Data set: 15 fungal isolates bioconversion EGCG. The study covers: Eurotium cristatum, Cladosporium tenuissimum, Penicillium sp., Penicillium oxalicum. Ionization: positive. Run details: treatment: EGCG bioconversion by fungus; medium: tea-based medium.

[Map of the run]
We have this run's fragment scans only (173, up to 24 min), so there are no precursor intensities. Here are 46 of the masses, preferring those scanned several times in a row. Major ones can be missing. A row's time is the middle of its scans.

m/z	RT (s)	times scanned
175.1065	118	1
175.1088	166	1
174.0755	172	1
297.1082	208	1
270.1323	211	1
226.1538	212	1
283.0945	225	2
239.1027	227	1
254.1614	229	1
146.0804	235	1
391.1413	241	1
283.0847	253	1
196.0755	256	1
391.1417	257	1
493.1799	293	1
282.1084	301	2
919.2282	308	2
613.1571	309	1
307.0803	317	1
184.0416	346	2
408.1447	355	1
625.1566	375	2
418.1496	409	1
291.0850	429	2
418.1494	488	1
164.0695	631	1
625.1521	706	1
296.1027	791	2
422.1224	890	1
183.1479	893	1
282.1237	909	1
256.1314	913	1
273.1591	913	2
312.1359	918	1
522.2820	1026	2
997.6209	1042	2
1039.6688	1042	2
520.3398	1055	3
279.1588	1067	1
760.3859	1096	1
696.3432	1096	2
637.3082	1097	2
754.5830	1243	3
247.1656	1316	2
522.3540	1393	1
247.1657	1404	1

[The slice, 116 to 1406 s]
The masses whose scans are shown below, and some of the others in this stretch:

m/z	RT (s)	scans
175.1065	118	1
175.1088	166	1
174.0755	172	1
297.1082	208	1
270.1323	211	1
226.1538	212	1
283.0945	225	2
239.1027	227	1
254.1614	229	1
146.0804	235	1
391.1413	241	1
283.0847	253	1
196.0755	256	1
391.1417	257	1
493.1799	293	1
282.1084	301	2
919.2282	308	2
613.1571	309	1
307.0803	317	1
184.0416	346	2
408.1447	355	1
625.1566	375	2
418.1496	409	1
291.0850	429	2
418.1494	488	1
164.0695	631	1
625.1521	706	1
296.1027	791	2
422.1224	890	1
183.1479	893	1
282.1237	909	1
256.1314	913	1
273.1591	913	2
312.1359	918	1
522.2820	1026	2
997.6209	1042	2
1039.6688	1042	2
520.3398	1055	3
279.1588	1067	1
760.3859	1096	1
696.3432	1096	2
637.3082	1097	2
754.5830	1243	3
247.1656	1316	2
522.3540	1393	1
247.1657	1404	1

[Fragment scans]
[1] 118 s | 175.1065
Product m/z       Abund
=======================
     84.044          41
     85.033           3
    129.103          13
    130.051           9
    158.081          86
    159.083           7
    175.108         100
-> [M+H]+ of Theanine (C7H14N2O3); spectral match. CCNC(=O)CCC(N)C(=O)O Alternative with the same formula: N-Alpha-Acetyl-Ornithine (CC(=O)NC(CCCN)C(=O)O).

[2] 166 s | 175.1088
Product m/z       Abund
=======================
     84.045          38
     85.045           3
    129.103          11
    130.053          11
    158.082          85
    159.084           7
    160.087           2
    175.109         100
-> C7H14N2O3, seen as [M+H]+. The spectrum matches Theanine, CCNC(=O)CCC(N)C(=O)O (MSI level 2). Ambiguous: N-Alpha-Acetyl-Ornithine (CC(=O)NC(CCCN)C(=O)O) fits too.

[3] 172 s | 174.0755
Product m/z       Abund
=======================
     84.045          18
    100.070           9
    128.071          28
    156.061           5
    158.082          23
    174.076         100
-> Ion C7H12NO4+, likely [M+H]+ of C7H11NO4; structure open.
Possible structures for C7H11NO4 [M+H]+ (probability): 2-(ethylideneamino)pentanedioic acid, CC=NC(CCC(=O)O)C(=O)O 0.24 | ACPD, NC1(C(=O)O)CCC(C(=O)O)C1 0.09 | 2-amino-3-[(2S)-5-oxooxolan-2-yl]propanoic acid, NC(CC1CCC(=O)O1)C(=O)O 0.07 | something else 0.60

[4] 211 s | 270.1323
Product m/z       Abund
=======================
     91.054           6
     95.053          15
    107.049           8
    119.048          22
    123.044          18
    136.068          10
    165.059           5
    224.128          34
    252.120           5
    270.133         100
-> Assigned ions: 224.128 C12H18NO3+, 123.044 C7H7O2+, 119.048 C8H7O+. Ion C13H20NO5+, likely [M+H]+ of C13H19NO5; structure open. Class: Carboxylic acids and derivatives.
Possible structures for C13H19NO5 [M+H]+ (probability): O=C(O)C(Cc1ccc(O)cc1)N(CCO)CCO (in silico) 0.19 | something else 0.81

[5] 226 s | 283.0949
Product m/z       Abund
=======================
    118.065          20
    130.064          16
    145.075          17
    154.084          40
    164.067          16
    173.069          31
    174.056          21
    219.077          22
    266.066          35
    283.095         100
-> Neutral losses: NH3 to 266.066, CH2O2 + H2O to 219.077. Small ions: 118.065 C8H8N+. Tentative formulas, best first: C12H16ClN4O2+, score 0.21. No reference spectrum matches.

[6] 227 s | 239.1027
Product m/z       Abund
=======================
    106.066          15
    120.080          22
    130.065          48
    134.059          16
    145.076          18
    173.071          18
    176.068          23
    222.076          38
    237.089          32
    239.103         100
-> Neutral losses: NH3 to 222.076. Ion C11H15N2O4+, likely [M+H]+ of C11H14N2O4; structure open. Class: Carboxylic acids and derivatives.
Possible structures for C11H14N2O4 [M+H]+ (probability): 2-amino-3-[2-(carboxymethylamino)phenyl]propanoic acid, NC(Cc1ccccc1NCC(=O)O)C(=O)O 0.29 | something else 0.71

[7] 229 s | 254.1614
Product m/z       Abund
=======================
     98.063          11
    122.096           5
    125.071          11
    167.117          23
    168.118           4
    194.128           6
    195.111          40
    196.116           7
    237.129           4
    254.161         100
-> [M+H]+ of C11H19N5O2; a weak lead is Verpacamide A, NC(N)=NCCCC1NC(=O)C2CCCN2C1=O or something close to it.

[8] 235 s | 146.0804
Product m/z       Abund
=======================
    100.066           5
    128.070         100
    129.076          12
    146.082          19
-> Neutral losses: H2O to 128.070. Ion C6H12NO3+, likely [M+H]+ of C6H11NO3; structure open.

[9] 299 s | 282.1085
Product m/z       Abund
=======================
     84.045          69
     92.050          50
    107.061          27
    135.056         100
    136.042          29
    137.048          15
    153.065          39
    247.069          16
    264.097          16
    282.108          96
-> Assigned ions: 153.065 C7H9N2O2+, 135.056 C7H7N2O+, 92.050 C6H6N+, 84.045 C4H6NO+. Ion C12H16N3O5+, likely [M+H]+ of C12H15N3O5; structure open.
Possible structures for C12H15N3O5 [M+H]+ (probability): N2-gamma-Glutamyl-p-hydrazinobenzoic acid, NC(CCC(=O)NNc1ccc(C(=O)O)cc1)C(=O)O 0.15 | NNc1ccc(C(=O)NC(CCC(=O)O)C(=O)O)cc1 (in silico) 0.15 | Anthglutin, NC(CCC(=O)NNc1ccccc1C(=O)O)C(=O)O 0.09 | something else 0.61

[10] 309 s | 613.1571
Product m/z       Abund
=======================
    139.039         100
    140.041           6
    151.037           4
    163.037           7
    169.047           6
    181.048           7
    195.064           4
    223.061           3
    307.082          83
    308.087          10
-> Fragments: 181.048 C9H9O4+, 139.039 C7H7O3+. The ion is C30H29O14+.

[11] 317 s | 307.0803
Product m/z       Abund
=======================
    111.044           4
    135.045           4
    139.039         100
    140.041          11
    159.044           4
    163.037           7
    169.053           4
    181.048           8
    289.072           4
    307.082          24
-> Putatively Epigallocatechin (C15H14O7, [M+H]+): Oc1cc(O)c2c(c1)OC(c1cc(O)c(O)c(O)c1)C(O)C2

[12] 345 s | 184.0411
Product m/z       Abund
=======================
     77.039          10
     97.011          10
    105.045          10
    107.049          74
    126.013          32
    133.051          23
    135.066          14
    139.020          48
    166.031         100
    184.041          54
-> The ion is C8H10NO2S+.

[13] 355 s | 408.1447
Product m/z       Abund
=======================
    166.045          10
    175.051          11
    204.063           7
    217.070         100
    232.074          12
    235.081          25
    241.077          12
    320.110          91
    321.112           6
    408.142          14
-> Tentative formulas, best first: C18H27NNaO6S+, score 0.10. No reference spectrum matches.

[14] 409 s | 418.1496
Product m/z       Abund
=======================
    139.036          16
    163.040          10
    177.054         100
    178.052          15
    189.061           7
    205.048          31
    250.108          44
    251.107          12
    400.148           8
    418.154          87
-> Fragments: 250.108 C13H16NO4+, 205.048 C11H9O4+, 177.054 C10H9O3+. Level 2: N-ethyl-2-pyrrolidinone substituted flavan-3-ols (three hydroxy groups on B-ring) | C21H23NO8 | [M+H]+ | CCN1C(=O)CCC1c1c(O)cc(O)c2c1OC(c1cc(O)c(O)c(O)c1)C(O)C2

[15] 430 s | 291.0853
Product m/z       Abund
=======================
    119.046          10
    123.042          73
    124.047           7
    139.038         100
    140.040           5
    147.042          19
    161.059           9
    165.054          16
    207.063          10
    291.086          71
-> Fragments: 139.038 C7H7O3+, 123.042 C7H7O2+. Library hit: epicatechin; C15H14O6; [M+H]+; O1c2cc(O)cc(O)c2CC(O)C1c1ccc(O)c(O)c1. Ambiguous: 3`,4,4`,5,7-Pentahydroxyflavan (Oc1cc(O)c2c(c1)OC(c1ccc(O)c(O)c1)CC2O) fits too.

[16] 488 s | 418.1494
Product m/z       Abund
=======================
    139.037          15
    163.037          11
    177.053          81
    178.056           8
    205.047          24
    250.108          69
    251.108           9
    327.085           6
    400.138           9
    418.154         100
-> N-ethyl-2-pyrrolidinone substituted flavan-3-ols (three hydroxy groups on B-ring), C21H23NO8, [M+H]+, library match (level 2). SMILES CCN1C(=O)CCC1c1c(O)cc(O)c2c1OC(c1cc(O)c(O)c(O)c1)C(O)C2

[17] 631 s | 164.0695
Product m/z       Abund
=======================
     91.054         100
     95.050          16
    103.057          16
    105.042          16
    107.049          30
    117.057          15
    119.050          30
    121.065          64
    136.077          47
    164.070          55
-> Fragments: 121.065 C8H9O+, 107.049 C7H7O+, 91.054 C7H7+. The ion is C9H10NO2+.

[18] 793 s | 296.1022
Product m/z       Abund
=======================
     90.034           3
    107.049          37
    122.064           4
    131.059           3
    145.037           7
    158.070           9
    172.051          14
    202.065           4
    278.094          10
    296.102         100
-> Likely Penipanoid A, O=C(O)c1ccccc1-n1ncnc1Cc1ccc(O)cc1 (C16H13N3O3, [M+H]+).
Possible structures for C16H13N3O3 [M+H]+ (probability): Penipanoid A, O=C(O)c1ccccc1-n1ncnc1Cc1ccc(O)cc1 0.72 | something else 0.28

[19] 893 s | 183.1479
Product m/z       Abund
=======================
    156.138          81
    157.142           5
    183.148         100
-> The ion is C10H19N2O+.

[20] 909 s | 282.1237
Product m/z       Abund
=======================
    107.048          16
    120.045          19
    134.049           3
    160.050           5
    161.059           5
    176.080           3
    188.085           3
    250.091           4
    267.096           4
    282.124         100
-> Tentative composition C16H16N3O2+.

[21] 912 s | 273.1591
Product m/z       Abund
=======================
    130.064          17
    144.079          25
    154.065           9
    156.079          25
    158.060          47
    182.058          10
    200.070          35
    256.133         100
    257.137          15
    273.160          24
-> Assigned ions: 256.133 C16H18NO2+, 200.070 C12H10NO2+, 158.060 C10H8NO+, 144.079 C10H10N+. Ion C16H21N2O2+, likely [M+H]+ of C16H20N2O2; structure open.
Possible structures for C16H20N2O2 [M+H]+ (probability): 7-(3-methylbut-2-enyl)-tryptophan, CC(C)=CCc1cccc2c(CC(N)C(=O)O)c[nH]c12 0.15 | CC(C)=CCc1cccc2[nH]cc(CC(N)C(=O)O)c12 0.15 | something else 0.70

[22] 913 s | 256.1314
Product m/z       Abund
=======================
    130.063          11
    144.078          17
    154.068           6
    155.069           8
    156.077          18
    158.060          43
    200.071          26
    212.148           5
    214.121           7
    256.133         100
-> Appears at about the same time as scan 21, and together they fit one molecule, C16H20N2O2, as [M+H]+ there and [M+H-NH3]+ here. So this ion is probably C16H18NO2+.

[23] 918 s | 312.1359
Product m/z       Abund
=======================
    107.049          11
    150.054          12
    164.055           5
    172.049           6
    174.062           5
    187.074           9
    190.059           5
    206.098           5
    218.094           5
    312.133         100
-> [M+H]+ of C17H17N3O3; best candidate, uncertain: Chrysotriazole A, COc1ccc(-n2ncnc2Cc2ccc(O)cc2)c(OC)c1.

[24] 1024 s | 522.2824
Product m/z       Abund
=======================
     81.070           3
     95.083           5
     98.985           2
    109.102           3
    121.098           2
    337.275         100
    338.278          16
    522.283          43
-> Probably LPS 18:2, C24H44NO9P, as [M+H]+.

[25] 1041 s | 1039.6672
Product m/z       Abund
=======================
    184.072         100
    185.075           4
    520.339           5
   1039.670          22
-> Tentative composition C52H101N2O14P2+. A better scan would help confirm this.

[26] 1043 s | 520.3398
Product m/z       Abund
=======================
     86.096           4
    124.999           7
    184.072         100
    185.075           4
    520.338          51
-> Probably LPC 18:2, C26H50NO7P, as [M+H]+.

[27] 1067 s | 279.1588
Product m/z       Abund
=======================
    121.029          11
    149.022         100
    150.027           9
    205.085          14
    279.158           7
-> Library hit: Dibutyl phthalate; C16H22O4; [M+H]+; CCCCOC(=O)c1ccccc1C(=O)OCCCC. The spectrum does not separate it from Diisobutyl phthalate (CC(C)COC(=O)c1ccccc1C(=O)OCC(C)C).

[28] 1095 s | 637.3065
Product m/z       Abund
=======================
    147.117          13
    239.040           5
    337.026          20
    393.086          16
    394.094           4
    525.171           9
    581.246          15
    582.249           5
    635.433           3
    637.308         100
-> Tentative composition C33H51O8P2+.

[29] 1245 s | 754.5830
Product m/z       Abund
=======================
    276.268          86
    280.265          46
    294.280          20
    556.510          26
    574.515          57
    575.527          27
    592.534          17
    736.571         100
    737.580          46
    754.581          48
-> Neutral losses: H2O to 736.571, C6H12O6 to 574.515. Assigned product ions: 736.571 C43H78NO8+, 574.515 C37H68NO3+, 276.268 C19H34N+. Ion C43H80NO9+, likely [M+H]+ of C43H79NO9; structure open.

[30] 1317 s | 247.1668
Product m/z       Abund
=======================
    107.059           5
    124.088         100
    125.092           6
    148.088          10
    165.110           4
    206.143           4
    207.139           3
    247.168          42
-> Tentative composition C12H19N6+. This spectrum alone may not be enough to confirm it.

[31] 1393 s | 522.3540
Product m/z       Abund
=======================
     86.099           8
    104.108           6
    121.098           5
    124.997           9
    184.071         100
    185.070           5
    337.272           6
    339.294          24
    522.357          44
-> Fragments: 337.272 C21H37O3+, 184.071 C5H15NO4P+. The ion is C26H53NO7P+. Class: Glycerophospholipids.

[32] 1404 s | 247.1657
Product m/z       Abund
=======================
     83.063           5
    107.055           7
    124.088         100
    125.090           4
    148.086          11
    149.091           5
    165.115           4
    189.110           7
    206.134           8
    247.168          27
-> Assigned ions: 189.110 C10H13N4+, 148.086 C8H10N3+, 124.088 C6H10N3+. Tentative composition C12H19N6+.

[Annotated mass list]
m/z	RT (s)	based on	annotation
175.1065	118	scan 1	putatively Theanine or an isomer, C7H14N2O3 [M+H]+
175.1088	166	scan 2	putatively Theanine or an isomer, C7H14N2O3 [M+H]+
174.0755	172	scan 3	probably C7H11NO4 [M+H]+
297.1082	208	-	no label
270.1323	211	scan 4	probably C13H19NO5 [M+H]+
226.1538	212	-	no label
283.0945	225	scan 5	no label
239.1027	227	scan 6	probably C11H14N2O4 [M+H]+
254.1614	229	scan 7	tentatively Verpacamide A or an isomer, C11H19N5O2 [M+H]+
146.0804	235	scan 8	probably C6H11NO3 [M+H]+
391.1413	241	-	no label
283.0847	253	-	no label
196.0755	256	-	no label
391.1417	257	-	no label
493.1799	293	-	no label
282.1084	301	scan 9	probably C12H15N3O5 [M+H]+
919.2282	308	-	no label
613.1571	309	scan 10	C30H29O14+
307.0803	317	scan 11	putatively Epigallocatechin, C15H14O7 [M+H]+
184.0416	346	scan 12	C8H10NO2S+
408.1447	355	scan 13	no label
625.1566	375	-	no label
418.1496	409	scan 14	putatively N-ethyl-2-pyrrolidinone substituted flavan-3-ols (three hydroxy groups on B-ring), C21H23NO8 [M+H]+
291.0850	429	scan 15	putatively epicatechin or an isomer, C15H14O6 [M+H]+
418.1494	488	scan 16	putatively N-ethyl-2-pyrrolidinone substituted flavan-3-ols (three hydroxy groups on B-ring), C21H23NO8 [M+H]+
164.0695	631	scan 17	C9H10NO2+
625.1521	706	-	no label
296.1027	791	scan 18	likely Penipanoid A, C16H13N3O3 [M+H]+
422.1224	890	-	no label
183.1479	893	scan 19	C10H19N2O+
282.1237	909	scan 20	tentatively C16H16N3O2+
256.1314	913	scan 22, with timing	probably [M+H-NH3]+ of the molecule that gives 273.1591 (C16H20N2O2)
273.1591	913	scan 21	probably C16H20N2O2 [M+H]+
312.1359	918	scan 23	tentatively Chrysotriazole A, C17H17N3O3 [M+H]+
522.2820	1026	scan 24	likely LPS 18:2, C24H44NO9P [M+H]+
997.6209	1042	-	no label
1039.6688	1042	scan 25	tentatively C52H101N2O14P2+
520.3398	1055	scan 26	likely LPC 18:2, C26H50NO7P [M+H]+
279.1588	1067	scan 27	putatively Dibutyl phthalate or an isomer, C16H22O4 [M+H]+, usually a lab contaminant
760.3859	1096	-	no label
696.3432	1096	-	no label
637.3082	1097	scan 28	tentatively C33H51O8P2+
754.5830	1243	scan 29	probably C43H79NO9 [M+H]+
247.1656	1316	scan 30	tentatively C12H19N6+
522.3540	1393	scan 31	C26H53NO7P+
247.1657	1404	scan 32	tentatively C12H19N6+

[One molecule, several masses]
- At 913 s, 2 masses probably come from one molecule, C16H20N2O2: 273.1591 [M+H]+ and 256.1314 [M+H-NH3]+.